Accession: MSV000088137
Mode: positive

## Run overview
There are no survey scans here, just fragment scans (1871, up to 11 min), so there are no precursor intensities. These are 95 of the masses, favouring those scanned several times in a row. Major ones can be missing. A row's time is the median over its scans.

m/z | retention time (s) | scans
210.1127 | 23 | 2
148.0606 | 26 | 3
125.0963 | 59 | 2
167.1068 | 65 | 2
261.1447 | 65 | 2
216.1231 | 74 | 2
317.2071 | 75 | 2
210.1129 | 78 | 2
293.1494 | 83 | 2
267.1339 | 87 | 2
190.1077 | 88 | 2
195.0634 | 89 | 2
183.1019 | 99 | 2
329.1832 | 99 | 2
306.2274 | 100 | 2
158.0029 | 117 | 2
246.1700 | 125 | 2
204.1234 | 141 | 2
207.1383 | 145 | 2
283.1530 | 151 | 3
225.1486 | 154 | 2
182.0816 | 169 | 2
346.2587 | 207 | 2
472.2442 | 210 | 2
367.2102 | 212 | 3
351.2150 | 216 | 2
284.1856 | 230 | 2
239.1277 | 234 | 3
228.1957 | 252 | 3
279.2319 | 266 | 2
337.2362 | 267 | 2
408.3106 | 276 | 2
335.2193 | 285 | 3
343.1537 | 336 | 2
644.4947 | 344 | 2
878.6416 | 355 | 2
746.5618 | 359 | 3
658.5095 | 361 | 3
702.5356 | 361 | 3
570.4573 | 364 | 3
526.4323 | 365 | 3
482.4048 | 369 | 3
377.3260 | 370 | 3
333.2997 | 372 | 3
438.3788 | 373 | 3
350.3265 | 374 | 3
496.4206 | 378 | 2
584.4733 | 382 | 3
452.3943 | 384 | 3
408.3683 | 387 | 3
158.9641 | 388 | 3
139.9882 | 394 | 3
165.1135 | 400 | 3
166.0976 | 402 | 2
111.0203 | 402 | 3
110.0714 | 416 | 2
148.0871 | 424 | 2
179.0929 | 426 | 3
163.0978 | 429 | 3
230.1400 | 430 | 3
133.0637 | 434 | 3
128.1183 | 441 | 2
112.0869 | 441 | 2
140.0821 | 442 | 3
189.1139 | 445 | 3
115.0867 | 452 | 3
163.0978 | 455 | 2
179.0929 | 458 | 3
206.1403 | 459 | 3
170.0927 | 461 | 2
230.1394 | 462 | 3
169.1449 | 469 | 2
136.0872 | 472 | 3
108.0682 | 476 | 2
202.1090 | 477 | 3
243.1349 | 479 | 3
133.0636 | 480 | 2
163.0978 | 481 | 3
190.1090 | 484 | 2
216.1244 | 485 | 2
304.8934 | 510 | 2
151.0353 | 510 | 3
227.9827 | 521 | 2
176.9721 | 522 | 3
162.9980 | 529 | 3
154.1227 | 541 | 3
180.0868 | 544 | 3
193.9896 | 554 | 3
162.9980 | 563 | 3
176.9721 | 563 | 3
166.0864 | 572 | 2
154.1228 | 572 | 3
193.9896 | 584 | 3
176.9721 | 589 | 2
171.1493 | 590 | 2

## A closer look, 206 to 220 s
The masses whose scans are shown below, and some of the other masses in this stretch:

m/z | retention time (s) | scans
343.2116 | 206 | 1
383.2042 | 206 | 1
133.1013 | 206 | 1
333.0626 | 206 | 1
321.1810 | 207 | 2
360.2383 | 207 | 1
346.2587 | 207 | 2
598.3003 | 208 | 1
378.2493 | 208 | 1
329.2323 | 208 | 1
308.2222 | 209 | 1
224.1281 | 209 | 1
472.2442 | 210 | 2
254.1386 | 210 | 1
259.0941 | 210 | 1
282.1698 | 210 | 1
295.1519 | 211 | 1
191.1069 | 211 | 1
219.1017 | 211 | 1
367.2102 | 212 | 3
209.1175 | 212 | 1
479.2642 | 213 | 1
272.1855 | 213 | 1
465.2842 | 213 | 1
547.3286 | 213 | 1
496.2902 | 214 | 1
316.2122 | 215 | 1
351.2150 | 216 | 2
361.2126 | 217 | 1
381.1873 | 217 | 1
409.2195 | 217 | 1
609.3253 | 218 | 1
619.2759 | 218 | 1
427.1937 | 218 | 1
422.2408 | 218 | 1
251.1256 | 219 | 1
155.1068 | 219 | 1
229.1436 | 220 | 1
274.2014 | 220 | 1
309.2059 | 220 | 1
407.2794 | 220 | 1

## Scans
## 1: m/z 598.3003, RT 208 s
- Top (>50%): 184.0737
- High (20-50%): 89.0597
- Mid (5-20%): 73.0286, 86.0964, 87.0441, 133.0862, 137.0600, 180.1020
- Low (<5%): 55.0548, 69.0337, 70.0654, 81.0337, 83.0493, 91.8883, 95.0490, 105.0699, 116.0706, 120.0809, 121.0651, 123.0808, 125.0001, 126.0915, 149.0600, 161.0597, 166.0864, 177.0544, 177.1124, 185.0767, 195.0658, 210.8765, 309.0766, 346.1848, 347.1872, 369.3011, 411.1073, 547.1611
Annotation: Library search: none. Ranked ion formulas (unconfirmed): C33H44NO9+ 0.44. Low-mass fragments fit 137.0600 C8H9O2+, 133.0862 C6H13O3+, 89.0597 C4H9O2+, 87.0441 C4H7O2+, 86.0964 C5H12N+, 73.0286 C3H5O2+. Commonly read as 89.0597 (polyethylene glycol unit), though other structures fit.

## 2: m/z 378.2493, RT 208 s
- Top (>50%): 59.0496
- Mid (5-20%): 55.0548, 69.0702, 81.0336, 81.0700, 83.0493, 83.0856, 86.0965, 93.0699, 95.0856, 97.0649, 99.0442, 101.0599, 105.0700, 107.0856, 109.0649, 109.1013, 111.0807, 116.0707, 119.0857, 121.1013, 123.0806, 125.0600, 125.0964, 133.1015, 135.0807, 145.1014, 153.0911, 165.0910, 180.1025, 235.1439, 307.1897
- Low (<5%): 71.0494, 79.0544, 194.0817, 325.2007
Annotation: Ion C18H36NO7+, likely [M+NH4]+ of C18H32O7; structure open.
Peak formulas, by exact mass:
  m/z 325.2007 C18H29O5+
  m/z 307.1897 C18H27O4+
  m/z 194.0817 C10H12NO3+
  m/z 180.1025 C10H14NO2+
  m/z 165.0910 C10H13O2+
  m/z 153.0911 C9H13O2+
  m/z 145.1014 C11H13+
  m/z 135.0807 C9H11O+
  m/z 133.1015 C10H13+
  m/z 125.0964 C8H13O+
  m/z 125.0600 C7H9O2+
  m/z 123.0806 C8H11O+
  m/z 121.1013 C9H13+
  m/z 119.0857 C9H11+
  m/z 111.0807 C7H11O+
  m/z 109.1013 C8H13+
  m/z 109.0649 C7H9O+
  m/z 107.0856 C8H11+
  m/z 105.0700 C8H9+
  m/z 101.0599 C5H9O2+
  m/z 99.0442 C5H7O2+
  m/z 97.0649 C6H9O+
  m/z 95.0856 C7H11+
  m/z 93.0699 C7H9+
  m/z 83.0856 C6H11+
  m/z 83.0493 C5H7O+
  m/z 81.0700 C6H9+
  m/z 81.0336 C5H5O+
  m/z 79.0544 C6H7+
  m/z 71.0494 C4H7O+
  m/z 69.0702 C5H9+
  m/z 59.0496 C3H7O+
  m/z 55.0548 C4H7+

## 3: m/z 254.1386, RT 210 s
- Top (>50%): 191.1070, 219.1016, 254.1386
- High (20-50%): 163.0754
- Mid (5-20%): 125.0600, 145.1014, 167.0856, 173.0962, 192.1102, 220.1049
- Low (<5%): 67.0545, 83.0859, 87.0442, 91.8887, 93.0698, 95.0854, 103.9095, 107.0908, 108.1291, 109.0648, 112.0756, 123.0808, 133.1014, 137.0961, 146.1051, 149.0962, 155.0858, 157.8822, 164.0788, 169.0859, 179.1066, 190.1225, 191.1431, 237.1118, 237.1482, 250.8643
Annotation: Best structure, with high confidence: Ibuprofen carboxy acid, CC(Cc1ccc(C(C)C(=O)O)cc1)C(=O)O (C13H16O4, [M+NH4]+). Likely class: Phenylpropanoic acids.
Chance of each structure for C13H16O4 [M+NH4]+:
  Ibuprofen carboxy acid, CC(Cc1ccc(C(C)C(=O)O)cc1)C(=O)O 0.91
  something else 0.09
Peak formulas, by exact mass:
  m/z 254.1386 C13H20NO4+ (precursor)
  m/z 219.1016 C13H15O3+
  m/z 191.1070 C12H15O2+
  m/z 173.0962 C12H13O+
  m/z 163.0754 C10H11O2+
  m/z 145.1014 C11H13+
  m/z 125.0600 C7H9O2+

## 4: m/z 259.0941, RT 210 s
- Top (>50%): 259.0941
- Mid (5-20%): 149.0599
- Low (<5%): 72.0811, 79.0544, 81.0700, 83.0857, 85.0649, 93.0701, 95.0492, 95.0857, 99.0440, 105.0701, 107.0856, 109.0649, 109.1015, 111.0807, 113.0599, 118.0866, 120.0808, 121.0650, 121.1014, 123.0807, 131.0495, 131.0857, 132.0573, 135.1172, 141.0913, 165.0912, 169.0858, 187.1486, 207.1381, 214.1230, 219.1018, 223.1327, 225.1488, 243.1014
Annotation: Elutes with scan 3, and together they fit one molecule, C13H16O4, as [M+NH4]+ there and [M+Na]+ here. That would make the ion C13H16NaO4+.
Peak formulas, by exact mass:
  m/z 259.0941 C13H16NaO4+ (precursor)
  m/z 219.1018 C13H15O3+
  m/z 169.0858 C9H13O3+
  m/z 165.0912 C10H13O2+
  m/z 149.0599 C9H9O2+
  m/z 141.0913 C8H13O2+
  m/z 135.1172 C10H15+
  m/z 131.0857 C10H11+
  m/z 131.0495 C9H7O+
  m/z 123.0807 C8H11O+
  m/z 121.1014 C9H13+
  m/z 121.0650 C8H9O+
  m/z 113.0599 C6H9O2+
  m/z 111.0807 C7H11O+
  m/z 109.1015 C8H13+
  m/z 109.0649 C7H9O+
  m/z 107.0856 C8H11+
  m/z 105.0701 C8H9+
  m/z 99.0440 C5H7O2+
  m/z 95.0857 C7H11+
  m/z 95.0492 C6H7O+
  m/z 93.0701 C7H9+
  m/z 85.0649 C5H9O+
  m/z 83.0857 C6H11+
  m/z 81.0700 C6H9+
  m/z 79.0544 C6H7+

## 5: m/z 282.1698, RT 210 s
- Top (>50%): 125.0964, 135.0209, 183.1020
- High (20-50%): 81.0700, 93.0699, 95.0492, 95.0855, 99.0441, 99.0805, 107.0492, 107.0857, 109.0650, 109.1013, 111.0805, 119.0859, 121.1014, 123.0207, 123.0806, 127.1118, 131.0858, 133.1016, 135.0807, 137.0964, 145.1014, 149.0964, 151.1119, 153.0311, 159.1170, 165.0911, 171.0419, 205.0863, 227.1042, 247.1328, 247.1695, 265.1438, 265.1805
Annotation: Ion C15H24NO4+, likely [M+NH4]+ of C15H20O4; structure open.
Peak formulas, by exact mass:
  m/z 265.1438 C15H21O4+
  m/z 247.1328 C15H19O3+
  m/z 205.0863 C12H13O3+
  m/z 183.1020 C10H15O3+
  m/z 165.0911 C10H13O2+
  m/z 159.1170 C12H15+
  m/z 151.1119 C10H15O+
  m/z 149.0964 C10H13O+
  m/z 145.1014 C11H13+
  m/z 137.0964 C9H13O+
  m/z 135.0807 C9H11O+
  m/z 133.1016 C10H13+
  m/z 131.0858 C10H11+
  m/z 127.1118 C8H15O+
  m/z 125.0964 C8H13O+
  m/z 123.0806 C8H11O+
  m/z 121.1014 C9H13+
  m/z 119.0859 C9H11+
  m/z 111.0805 C7H11O+
  m/z 109.1013 C8H13+
  m/z 109.0650 C7H9O+
  m/z 107.0857 C8H11+
  m/z 107.0492 C7H7O+
  m/z 99.0805 C6H11O+
  m/z 99.0441 C5H7O2+
  m/z 95.0855 C7H11+
  m/z 95.0492 C6H7O+
  m/z 93.0699 C7H9+
  m/z 81.0700 C6H9+

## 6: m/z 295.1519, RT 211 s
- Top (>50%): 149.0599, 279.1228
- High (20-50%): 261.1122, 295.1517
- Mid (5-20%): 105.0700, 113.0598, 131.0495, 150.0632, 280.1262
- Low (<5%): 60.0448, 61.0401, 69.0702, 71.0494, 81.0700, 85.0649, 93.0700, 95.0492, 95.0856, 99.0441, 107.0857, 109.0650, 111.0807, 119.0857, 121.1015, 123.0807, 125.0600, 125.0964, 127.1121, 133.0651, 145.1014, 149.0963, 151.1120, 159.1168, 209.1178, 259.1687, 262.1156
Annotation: Ion formula C14H24NaO5+; adduct and structure open. Another ion of the same compound would help confirm this.

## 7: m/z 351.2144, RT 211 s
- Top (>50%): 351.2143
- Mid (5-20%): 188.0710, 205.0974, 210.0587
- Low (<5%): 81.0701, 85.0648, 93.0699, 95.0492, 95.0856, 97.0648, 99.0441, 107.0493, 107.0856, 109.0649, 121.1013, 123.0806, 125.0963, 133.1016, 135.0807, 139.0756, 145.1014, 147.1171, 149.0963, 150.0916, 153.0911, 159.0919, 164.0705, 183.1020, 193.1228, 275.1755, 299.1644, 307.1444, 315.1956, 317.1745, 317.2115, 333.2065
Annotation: Ion C18H32NaO5+, likely [M+Na]+ of C18H32O5; structure open. This scan alone may not settle the call.
Peak formulas, by exact mass:
  m/z 351.2143 C18H32NaO5+ (precursor)
  m/z 193.1228 C12H17O2+
  m/z 183.1020 C10H15O3+
  m/z 153.0911 C9H13O2+
  m/z 149.0963 C10H13O+
  m/z 147.1171 C11H15+
  m/z 145.1014 C11H13+
  m/z 139.0756 C8H11O2+
  m/z 135.0807 C9H11O+
  m/z 133.1016 C10H13+
  m/z 125.0963 C8H13O+
  m/z 123.0806 C8H11O+
  m/z 121.1013 C9H13+
  m/z 109.0649 C7H9O+
  m/z 107.0856 C8H11+
  m/z 107.0493 C7H7O+
  m/z 99.0441 C5H7O2+
  m/z 97.0648 C6H9O+
  m/z 95.0856 C7H11+
  m/z 95.0492 C6H7O+
  m/z 93.0699 C7H9+
  m/z 85.0648 C5H9O+
  m/z 81.0701 C6H9+

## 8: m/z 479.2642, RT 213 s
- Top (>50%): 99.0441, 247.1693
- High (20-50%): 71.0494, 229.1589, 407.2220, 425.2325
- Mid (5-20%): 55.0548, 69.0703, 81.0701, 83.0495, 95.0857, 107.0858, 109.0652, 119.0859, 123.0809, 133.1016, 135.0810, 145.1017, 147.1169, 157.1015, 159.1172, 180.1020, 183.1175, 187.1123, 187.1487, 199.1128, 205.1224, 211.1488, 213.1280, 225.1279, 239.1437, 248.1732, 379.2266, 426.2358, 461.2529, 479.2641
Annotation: Ion formula C26H39O8+; adduct and structure open.
Peak formulas, by exact mass:
  m/z 479.2641 C26H39O8+ (precursor)
  m/z 461.2529 C26H37O7+
  m/z 425.2325 C26H33O5+
  m/z 407.2220 C26H31O4+
  m/z 379.2266 C25H31O3+
  m/z 247.1693 C16H23O2+
  m/z 239.1437 C17H19O+
  m/z 229.1589 C16H21O+
  m/z 225.1279 C16H17O+
  m/z 213.1280 C15H17O+
  m/z 211.1488 C16H19+
  m/z 205.1224 C13H17O2+
  m/z 199.1128 C14H15O+
  m/z 187.1487 C14H19+
  m/z 187.1123 C13H15O+
  m/z 183.1175 C14H15+
  m/z 159.1172 C12H15+
  m/z 157.1015 C12H13+
  m/z 147.1169 C11H15+
  m/z 145.1017 C11H13+
  m/z 135.0810 C9H11O+
  m/z 133.1016 C10H13+
  m/z 123.0809 C8H11O+
  m/z 119.0859 C9H11+
  m/z 109.0652 C7H9O+
  m/z 107.0858 C8H11+
  m/z 99.0441 C5H7O2+
  m/z 95.0857 C7H11+
  m/z 83.0495 C5H7O+
  m/z 81.0701 C6H9+
  m/z 71.0494 C4H7O+
  m/z 69.0703 C5H9+
  m/z 55.0548 C4H7+

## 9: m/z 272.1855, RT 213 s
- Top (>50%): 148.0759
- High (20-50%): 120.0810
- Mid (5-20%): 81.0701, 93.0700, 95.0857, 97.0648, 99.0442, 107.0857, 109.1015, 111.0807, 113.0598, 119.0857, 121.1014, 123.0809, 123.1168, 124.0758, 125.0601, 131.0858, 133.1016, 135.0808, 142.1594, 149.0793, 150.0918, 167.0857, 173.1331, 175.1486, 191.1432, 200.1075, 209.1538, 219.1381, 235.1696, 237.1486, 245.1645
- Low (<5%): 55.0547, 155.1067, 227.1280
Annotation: Ion formula C14H26NO4+; adduct and structure open.
Peak formulas, by exact mass:
  m/z 237.1486 C14H21O3+
  m/z 227.1280 C12H19O4+
  m/z 219.1381 C14H19O2+
  m/z 209.1538 C13H21O2+
  m/z 191.1432 C13H19O+
  m/z 175.1486 C13H19+
  m/z 173.1331 C13H17+
  m/z 155.1067 C9H15O2+
  m/z 135.0808 C9H11O+
  m/z 133.1016 C10H13+
  m/z 131.0858 C10H11+
  m/z 125.0601 C7H9O2+
  m/z 123.1168 C9H15+
  m/z 123.0809 C8H11O+
  m/z 121.1014 C9H13+
  m/z 119.0857 C9H11+
  m/z 113.0598 C6H9O2+
  m/z 111.0807 C7H11O+
  m/z 109.1015 C8H13+
  m/z 107.0857 C8H11+
  m/z 99.0442 C5H7O2+
  m/z 97.0648 C6H9O+
  m/z 95.0857 C7H11+
  m/z 93.0700 C7H9+
  m/z 81.0701 C6H9+
  m/z 55.0547 C4H7+

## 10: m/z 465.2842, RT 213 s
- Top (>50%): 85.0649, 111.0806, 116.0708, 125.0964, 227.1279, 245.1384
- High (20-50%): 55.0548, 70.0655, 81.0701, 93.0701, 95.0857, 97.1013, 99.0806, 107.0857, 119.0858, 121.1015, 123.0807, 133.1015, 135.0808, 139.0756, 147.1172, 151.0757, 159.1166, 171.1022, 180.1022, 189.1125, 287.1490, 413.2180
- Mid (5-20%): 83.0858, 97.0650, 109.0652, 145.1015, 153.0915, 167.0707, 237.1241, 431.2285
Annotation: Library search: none. No formula scored well. Low-mass fragments fit 171.1022 C9H15O3+, 167.0707 C9H11O3+, 159.1166 C12H15+, 153.0915 C9H13O2+, 151.0757 C9H11O2+, 147.1172 C11H15+, 145.1015 C11H13+, 135.0808 C9H11O+, 133.1015 C10H13+, 125.0964 C8H13O+, 123.0807 C8H11O+, 121.1015 C9H13+, 119.0858 C9H11+, 116.0708 C5H10NO2+, 111.0806 C7H11O+, 109.0652 C7H9O+, 107.0857 C8H11+, 99.0806 C6H11O+, 97.1013 C7H13+, 97.0650 C6H9O+, 95.0857 C7H11+, 93.0701 C7H9+, 85.0649 C5H9O+, 83.0858 C6H11+, 81.0701 C6H9+, 70.0655 C4H8N+, 55.0548 C4H7+. Commonly read as 70.0655 (proline immonium), though other structures fit.

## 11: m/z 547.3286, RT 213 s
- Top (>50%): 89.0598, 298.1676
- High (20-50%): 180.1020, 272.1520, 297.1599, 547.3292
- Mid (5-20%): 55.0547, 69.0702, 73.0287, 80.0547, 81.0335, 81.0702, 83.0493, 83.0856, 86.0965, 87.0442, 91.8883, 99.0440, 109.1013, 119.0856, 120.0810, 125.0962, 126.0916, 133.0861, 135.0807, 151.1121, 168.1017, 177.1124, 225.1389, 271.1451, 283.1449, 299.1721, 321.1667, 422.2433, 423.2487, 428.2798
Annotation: Tentative composition C32H43N4O4+. This scan alone may not settle the call.
Peak formulas, by exact mass:
  m/z 547.3292 C32H43N4O4+ (precursor)
  m/z 428.2798 C26H38NO4+
  m/z 422.2433 C25H32N3O3+
  m/z 298.1676 C18H22N2O2+•
  m/z 297.1599 C18H21N2O2+
  m/z 283.1449 C17H19N2O2+
  m/z 272.1520 C16H20N2O2+•
  m/z 271.1451 C16H19N2O2+
  m/z 225.1389 C15H17N2+
  m/z 180.1020 C10H14NO2+
  m/z 168.1017 C9H14NO2+
  m/z 151.1121 C10H15O+
  m/z 135.0807 C9H11O+
  m/z 126.0916 C7H12NO+
  m/z 125.0962 C8H13O+
  m/z 120.0810 C8H10N+
  m/z 119.0856 C9H11+
  m/z 109.1013 C8H13+
  m/z 99.0440 C5H7O2+
  m/z 87.0442 C4H7O2+
  m/z 86.0965 C5H12N+
  m/z 83.0856 C6H11+
  m/z 83.0493 C5H7O+
  m/z 81.0702 C6H9+
  m/z 81.0335 C5H5O+
  m/z 73.0287 C3H5O2+
  m/z 69.0702 C5H9+
  m/z 55.0547 C4H7+

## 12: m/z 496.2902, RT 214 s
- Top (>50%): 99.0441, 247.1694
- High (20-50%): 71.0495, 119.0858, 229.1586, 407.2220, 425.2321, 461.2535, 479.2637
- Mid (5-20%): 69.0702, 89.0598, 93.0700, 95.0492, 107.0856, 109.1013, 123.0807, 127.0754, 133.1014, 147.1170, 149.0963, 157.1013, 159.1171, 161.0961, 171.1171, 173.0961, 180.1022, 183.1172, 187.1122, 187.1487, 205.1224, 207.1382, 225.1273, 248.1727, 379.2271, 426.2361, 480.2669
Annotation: Ion C26H42NO8+, likely [M+NH4]+ of C26H38O8; structure open.
Peak formulas, by exact mass:
  m/z 479.2637 C26H39O8+
  m/z 461.2535 C26H37O7+
  m/z 425.2321 C26H33O5+
  m/z 407.2220 C26H31O4+
  m/z 379.2271 C25H31O3+
  m/z 247.1694 C16H23O2+
  m/z 229.1586 C16H21O+
  m/z 225.1273 C16H17O+
  m/z 207.1382 C13H19O2+
  m/z 205.1224 C13H17O2+
  m/z 187.1487 C14H19+
  m/z 187.1122 C13H15O+
  m/z 183.1172 C14H15+
  m/z 180.1022 C10H14NO2+
  m/z 173.0961 C12H13O+
  m/z 171.1171 C13H15+
  m/z 161.0961 C11H13O+
  m/z 159.1171 C12H15+
  m/z 157.1013 C12H13+
  m/z 149.0963 C10H13O+
  m/z 147.1170 C11H15+
  m/z 133.1014 C10H13+
  m/z 127.0754 C7H11O2+
  m/z 123.0807 C8H11O+
  m/z 119.0858 C9H11+
  m/z 109.1013 C8H13+
  m/z 107.0856 C8H11+
  m/z 99.0441 C5H7O2+
  m/z 95.0492 C6H7O+
  m/z 93.0700 C7H9+
  m/z 89.0598 C4H9O2+
  m/z 71.0495 C4H7O+
  m/z 69.0702 C5H9+

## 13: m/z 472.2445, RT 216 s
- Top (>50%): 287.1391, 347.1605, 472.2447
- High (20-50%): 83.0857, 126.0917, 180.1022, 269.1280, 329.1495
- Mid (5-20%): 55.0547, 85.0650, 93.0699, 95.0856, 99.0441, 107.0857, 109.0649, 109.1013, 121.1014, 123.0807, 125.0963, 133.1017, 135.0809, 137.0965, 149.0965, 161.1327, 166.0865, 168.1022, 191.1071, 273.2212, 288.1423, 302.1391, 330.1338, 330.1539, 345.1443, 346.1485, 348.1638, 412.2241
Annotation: Tentative composition C25H34N3O6+.
Peak formulas, by exact mass:
  m/z 472.2447 C25H34N3O6+ (precursor)
  m/z 412.2241 C23H30N3O4+
  m/z 347.1605 C18H23N2O5+
  m/z 345.1443 C18H21N2O5+
  m/z 330.1338 C18H20NO5+
  m/z 329.1495 C18H21N2O4+
  m/z 302.1391 C17H20NO4+
  m/z 287.1391 C16H19N2O3+
  m/z 273.2212 C19H29O+
  m/z 269.1280 C16H17N2O2+
  m/z 191.1071 C12H15O2+
  m/z 180.1022 C10H14NO2+
  m/z 168.1022 C9H14NO2+
  m/z 166.0865 C9H12NO2+
  m/z 161.1327 C12H17+
  m/z 149.0965 C10H13O+
  m/z 137.0965 C9H13O+
  m/z 135.0809 C9H11O+
  m/z 133.1017 C10H13+
  m/z 126.0917 C7H12NO+
  m/z 125.0963 C8H13O+
  m/z 123.0807 C8H11O+
  m/z 121.1014 C9H13+
  m/z 109.1013 C8H13+
  m/z 109.0649 C7H9O+
  m/z 107.0857 C8H11+
  m/z 99.0441 C5H7O2+
  m/z 95.0856 C7H11+
  m/z 93.0699 C7H9+
  m/z 85.0650 C5H9O+
  m/z 83.0857 C6H11+
  m/z 55.0547 C4H7+

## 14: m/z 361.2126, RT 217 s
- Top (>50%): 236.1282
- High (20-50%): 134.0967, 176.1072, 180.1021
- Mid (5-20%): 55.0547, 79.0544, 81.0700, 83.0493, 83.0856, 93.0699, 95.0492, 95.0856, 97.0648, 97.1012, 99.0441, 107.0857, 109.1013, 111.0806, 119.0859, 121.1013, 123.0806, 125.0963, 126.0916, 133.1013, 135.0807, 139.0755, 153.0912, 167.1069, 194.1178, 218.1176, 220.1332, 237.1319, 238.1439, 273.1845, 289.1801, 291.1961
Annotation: Tentative composition C20H29N2O4+. This scan alone may not settle the call.
Peak formulas, by exact mass:
  m/z 291.1961 C18H27O3+
  m/z 289.1801 C18H25O3+
  m/z 273.1845 C18H25O2+
  m/z 238.1439 C13H20NO3+
  m/z 236.1282 C13H18NO3+
  m/z 220.1332 C13H18NO2+
  m/z 218.1176 C13H16NO2+
  m/z 194.1178 C11H16NO2+
  m/z 180.1021 C10H14NO2+
  m/z 176.1072 C11H14NO+
  m/z 167.1069 C10H15O2+
  m/z 153.0912 C9H13O2+
  m/z 139.0755 C8H11O2+
  m/z 135.0807 C9H11O+
  m/z 134.0967 C9H12N+
  m/z 133.1013 C10H13+
  m/z 126.0916 C7H12NO+
  m/z 125.0963 C8H13O+
  m/z 123.0806 C8H11O+
  m/z 121.1013 C9H13+
  m/z 119.0859 C9H11+
  m/z 111.0806 C7H11O+
  m/z 109.1013 C8H13+
  m/z 107.0857 C8H11+
  m/z 99.0441 C5H7O2+
  m/z 97.1012 C7H13+
  m/z 97.0648 C6H9O+
  m/z 95.0856 C7H11+
  m/z 95.0492 C6H7O+
  m/z 93.0699 C7H9+
  m/z 83.0856 C6H11+
  m/z 83.0493 C5H7O+
  m/z 81.0700 C6H9+
  m/z 79.0544 C6H7+
  m/z 55.0547 C4H7+

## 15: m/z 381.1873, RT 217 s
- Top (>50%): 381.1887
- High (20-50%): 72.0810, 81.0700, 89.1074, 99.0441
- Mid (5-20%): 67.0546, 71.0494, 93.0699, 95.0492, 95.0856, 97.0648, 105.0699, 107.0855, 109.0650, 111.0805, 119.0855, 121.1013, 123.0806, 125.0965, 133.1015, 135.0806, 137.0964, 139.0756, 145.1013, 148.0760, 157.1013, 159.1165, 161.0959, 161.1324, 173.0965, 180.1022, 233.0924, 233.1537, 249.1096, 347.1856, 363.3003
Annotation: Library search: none. Ranked ion formulas (unconfirmed): C15H29N2O9+ 0.31. Low-mass fragments fit 161.1324 C12H17+, 159.1165 C12H15+, 157.1013 C12H13+, 145.1013 C11H13+, 137.0964 C9H13O+, 135.0806 C9H11O+, 133.1015 C10H13+, 125.0965 C8H13O+, 123.0806 C8H11O+, 121.1013 C9H13+, 119.0855 C9H11+, 111.0805 C7H11O+, 109.0650 C7H9O+, 107.0855 C8H11+, 105.0699 C8H9+, 99.0441 C5H7O2+, 97.0648 C6H9O+, 95.0856 C7H11+, 95.0492 C6H7O+, 93.0699 C7H9+, 89.1074 C4H13N2+, 81.0700 C6H9+, 72.0810 C4H10N+, 71.0494 C4H7O+, 67.0546 C5H7+.

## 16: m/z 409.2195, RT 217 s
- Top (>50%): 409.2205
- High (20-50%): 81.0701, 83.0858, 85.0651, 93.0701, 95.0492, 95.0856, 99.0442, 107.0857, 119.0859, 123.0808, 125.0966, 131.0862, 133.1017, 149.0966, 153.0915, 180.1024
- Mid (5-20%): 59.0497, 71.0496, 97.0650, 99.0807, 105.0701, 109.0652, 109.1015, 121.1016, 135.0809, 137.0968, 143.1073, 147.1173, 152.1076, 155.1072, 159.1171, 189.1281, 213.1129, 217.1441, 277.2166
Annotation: Tentative composition C20H34NaO7+. This spectrum alone may not be enough to confirm it.
Peak formulas, by exact mass:
  m/z 409.2205 C20H34NaO7+ (precursor)
  m/z 277.2166 C18H29O2+
  m/z 217.1441 C11H21O4+
  m/z 213.1129 C11H17O4+
  m/z 189.1281 C13H17O+
  m/z 159.1171 C12H15+
  m/z 155.1072 C9H15O2+
  m/z 153.0915 C9H13O2+
  m/z 149.0966 C10H13O+
  m/z 147.1173 C11H15+
  m/z 143.1073 C8H15O2+
  m/z 137.0968 C9H13O+
  m/z 135.0809 C9H11O+
  m/z 133.1017 C10H13+
  m/z 131.0862 C10H11+
  m/z 125.0966 C8H13O+
  m/z 123.0808 C8H11O+
  m/z 121.1016 C9H13+
  m/z 119.0859 C9H11+
  m/z 109.1015 C8H13+
  m/z 109.0652 C7H9O+
  m/z 107.0857 C8H11+
  m/z 105.0701 C8H9+
  m/z 99.0807 C6H11O+
  m/z 99.0442 C5H7O2+
  m/z 97.0650 C6H9O+
  m/z 95.0856 C7H11+
  m/z 95.0492 C6H7O+
  m/z 93.0701 C7H9+
  m/z 85.0651 C5H9O+
  m/z 83.0858 C6H11+
  m/z 81.0701 C6H9+
  m/z 71.0496 C4H7O+
  m/z 59.0497 C3H7O+

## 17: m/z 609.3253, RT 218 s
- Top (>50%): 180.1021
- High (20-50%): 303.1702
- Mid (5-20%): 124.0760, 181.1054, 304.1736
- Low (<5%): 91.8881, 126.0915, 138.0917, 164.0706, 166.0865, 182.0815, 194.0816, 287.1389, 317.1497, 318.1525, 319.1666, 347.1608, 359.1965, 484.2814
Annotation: Ion C33H45N4O7+, likely [M+H]+ of C33H44N4O7; structure open. Likely class: Tetrapyrroles and derivatives.
Peak formulas, by exact mass:
  m/z 359.1965 C20H27N2O4+
  m/z 317.1497 C17H21N2O4+
  m/z 303.1702 C17H23N2O3+
  m/z 180.1021 C10H14NO2+
  m/z 124.0760 C7H10NO+

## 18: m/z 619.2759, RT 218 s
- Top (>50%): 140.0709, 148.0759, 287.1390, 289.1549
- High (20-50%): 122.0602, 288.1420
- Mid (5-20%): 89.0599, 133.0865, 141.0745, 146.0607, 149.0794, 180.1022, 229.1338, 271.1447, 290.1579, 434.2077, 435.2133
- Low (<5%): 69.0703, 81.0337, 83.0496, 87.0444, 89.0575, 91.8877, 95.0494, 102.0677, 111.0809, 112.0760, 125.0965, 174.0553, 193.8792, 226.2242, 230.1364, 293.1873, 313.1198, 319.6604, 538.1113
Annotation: Ion C33H39N4O8+, likely [M+H]+ of C33H38N4O8; structure open. Likely class: Tetrapyrroles and derivatives.
Chance of each structure for C33H38N4O8 [M+H]+:
  C=CC1=C(C)C(Cc2[nH]c(C3c4[nH]c(CC5NC(=O)C(C)=C5CCO)c(C)c4C(=O)C3C(=O)O)c(CCC(=O)O)c2C)NC1=O (in silico) 0.19
  something else 0.81
Peak formulas, by exact mass:
  m/z 435.2133 C22H31N2O7+
  m/z 434.2077 C25H28N3O4+
  m/z 313.1198 C17H17N2O4+
  m/z 289.1549 C16H21N2O3+
  m/z 287.1390 C16H19N2O3+
  m/z 271.1447 C16H19N2O2+
  m/z 229.1338 C14H17N2O+
  m/z 180.1022 C10H14NO2+
  m/z 174.0553 C10H8NO2+
  m/z 148.0759 C9H10NO+
  m/z 146.0607 C9H8NO+
  m/z 140.0709 C7H10NO2+
  m/z 122.0602 C7H8NO+
  m/z 95.0494 C6H7O+

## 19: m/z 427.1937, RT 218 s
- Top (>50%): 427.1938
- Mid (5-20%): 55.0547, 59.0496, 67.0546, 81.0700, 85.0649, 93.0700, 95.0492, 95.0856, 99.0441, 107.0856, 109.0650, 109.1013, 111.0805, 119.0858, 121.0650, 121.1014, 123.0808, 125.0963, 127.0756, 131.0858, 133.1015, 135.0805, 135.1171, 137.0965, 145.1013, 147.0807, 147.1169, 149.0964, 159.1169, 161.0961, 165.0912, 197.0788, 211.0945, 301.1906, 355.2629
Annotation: Tentative composition C19H32NaO9+. This scan alone may not settle the call.
Peak formulas, by exact mass:
  m/z 427.1938 C19H32NaO9+ (precursor)
  m/z 211.0945 C9H16NaO4+
  m/z 197.0788 C8H14NaO4+
  m/z 165.0912 C10H13O2+
  m/z 161.0961 C11H13O+
  m/z 159.1169 C12H15+
  m/z 149.0964 C10H13O+
  m/z 147.1169 C11H15+
  m/z 147.0807 C10H11O+
  m/z 145.1013 C11H13+
  m/z 137.0965 C9H13O+
  m/z 135.1171 C10H15+
  m/z 135.0805 C9H11O+
  m/z 133.1015 C10H13+
  m/z 131.0858 C10H11+
  m/z 127.0756 C7H11O2+
  m/z 125.0963 C8H13O+
  m/z 123.0808 C8H11O+
  m/z 121.1014 C9H13+
  m/z 121.0650 C8H9O+
  m/z 119.0858 C9H11+
  m/z 111.0805 C7H11O+
  m/z 109.1013 C8H13+
  m/z 109.0650 C7H9O+
  m/z 107.0856 C8H11+
  m/z 99.0441 C5H7O2+
  m/z 95.0856 C7H11+
  m/z 95.0492 C6H7O+
  m/z 93.0700 C7H9+
  m/z 85.0649 C5H9O+
  m/z 81.0700 C6H9+
  m/z 67.0546 C5H7+
  m/z 59.0496 C3H7O+
  m/z 55.0547 C4H7+

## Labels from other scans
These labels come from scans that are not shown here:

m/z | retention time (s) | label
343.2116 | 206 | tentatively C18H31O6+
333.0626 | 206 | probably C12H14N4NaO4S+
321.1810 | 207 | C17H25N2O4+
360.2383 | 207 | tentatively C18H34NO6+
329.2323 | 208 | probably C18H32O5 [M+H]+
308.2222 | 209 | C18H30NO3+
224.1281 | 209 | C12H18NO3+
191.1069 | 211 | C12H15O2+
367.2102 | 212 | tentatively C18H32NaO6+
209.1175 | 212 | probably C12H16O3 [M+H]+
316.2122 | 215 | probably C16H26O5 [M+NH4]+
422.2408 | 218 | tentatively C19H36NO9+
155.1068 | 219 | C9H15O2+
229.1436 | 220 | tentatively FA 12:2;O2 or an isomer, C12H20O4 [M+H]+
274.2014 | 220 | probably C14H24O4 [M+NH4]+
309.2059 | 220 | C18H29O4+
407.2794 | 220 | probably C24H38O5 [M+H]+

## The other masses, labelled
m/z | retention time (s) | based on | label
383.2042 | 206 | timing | probably [M+Na]+ of the molecule that gives 378.2493 (C18H32O7)
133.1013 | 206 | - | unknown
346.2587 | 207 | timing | probably [M+NH4]+ of the molecule that gives 329.2323 (C18H32O5)
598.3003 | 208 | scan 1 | unknown
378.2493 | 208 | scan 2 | probably C18H32O7 [M+NH4]+
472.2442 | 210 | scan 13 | tentatively C25H34N3O6+
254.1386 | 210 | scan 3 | Ibuprofen carboxy acid, C13H16O4 [M+NH4]+
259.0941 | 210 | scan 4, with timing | probably [M+Na]+ of the molecule that gives 254.1386 (Ibuprofen carboxy acid)
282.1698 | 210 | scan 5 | probably C15H20O4 [M+NH4]+
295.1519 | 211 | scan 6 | probably C14H24NaO5+
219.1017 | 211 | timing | probably [M+H-H2O]+ of the molecule that gives 254.1386 (Ibuprofen carboxy acid)
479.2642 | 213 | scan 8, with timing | probably [M+H]+ of the molecule that gives 496.2902 (C26H38O8)
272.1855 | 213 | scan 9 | C14H26NO4+
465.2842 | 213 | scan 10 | unknown
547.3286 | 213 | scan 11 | tentatively C32H43N4O4+
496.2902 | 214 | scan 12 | probably C26H38O8 [M+NH4]+
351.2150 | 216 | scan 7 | probably C18H32O5 [M+Na]+
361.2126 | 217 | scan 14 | tentatively C20H29N2O4+
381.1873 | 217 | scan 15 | unknown
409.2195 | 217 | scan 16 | tentatively C20H34NaO7+
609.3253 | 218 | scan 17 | probably C33H44N4O7 [M+H]+
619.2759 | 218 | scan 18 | probably C33H38N4O8 [M+H]+
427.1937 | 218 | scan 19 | tentatively C19H32NaO9+
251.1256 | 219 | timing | probably [M+Na]+ of the molecule that gives 229.1436 (tentatively FA 12:2;O2 or an isomer)

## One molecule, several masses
- At 208 s, 2 masses probably come from one molecule, C18H32O7: 378.2493 [M+NH4]+ and 383.2042 [M+Na]+.
- At 208 s, 2 masses probably come from one molecule, C18H32O5: 329.2323 [M+H]+ and 346.2587 [M+NH4]+.
- At 210 s, 3 masses probably come from one molecule, Ibuprofen carboxy acid (C13H16O4): 254.1386 [M+NH4]+, 259.0941 [M+Na]+ and 219.1017 [M+H-H2O]+.
- At 214 s, 2 masses probably come from one molecule, C26H38O8: 496.2902 [M+NH4]+ and 479.2642 [M+H]+.
- At 220 s, 2 masses probably come from one molecule, tentatively FA 12:2;O2 or an isomer (C12H20O4): 229.1436 [M+H]+ and 251.1256 [M+Na]+.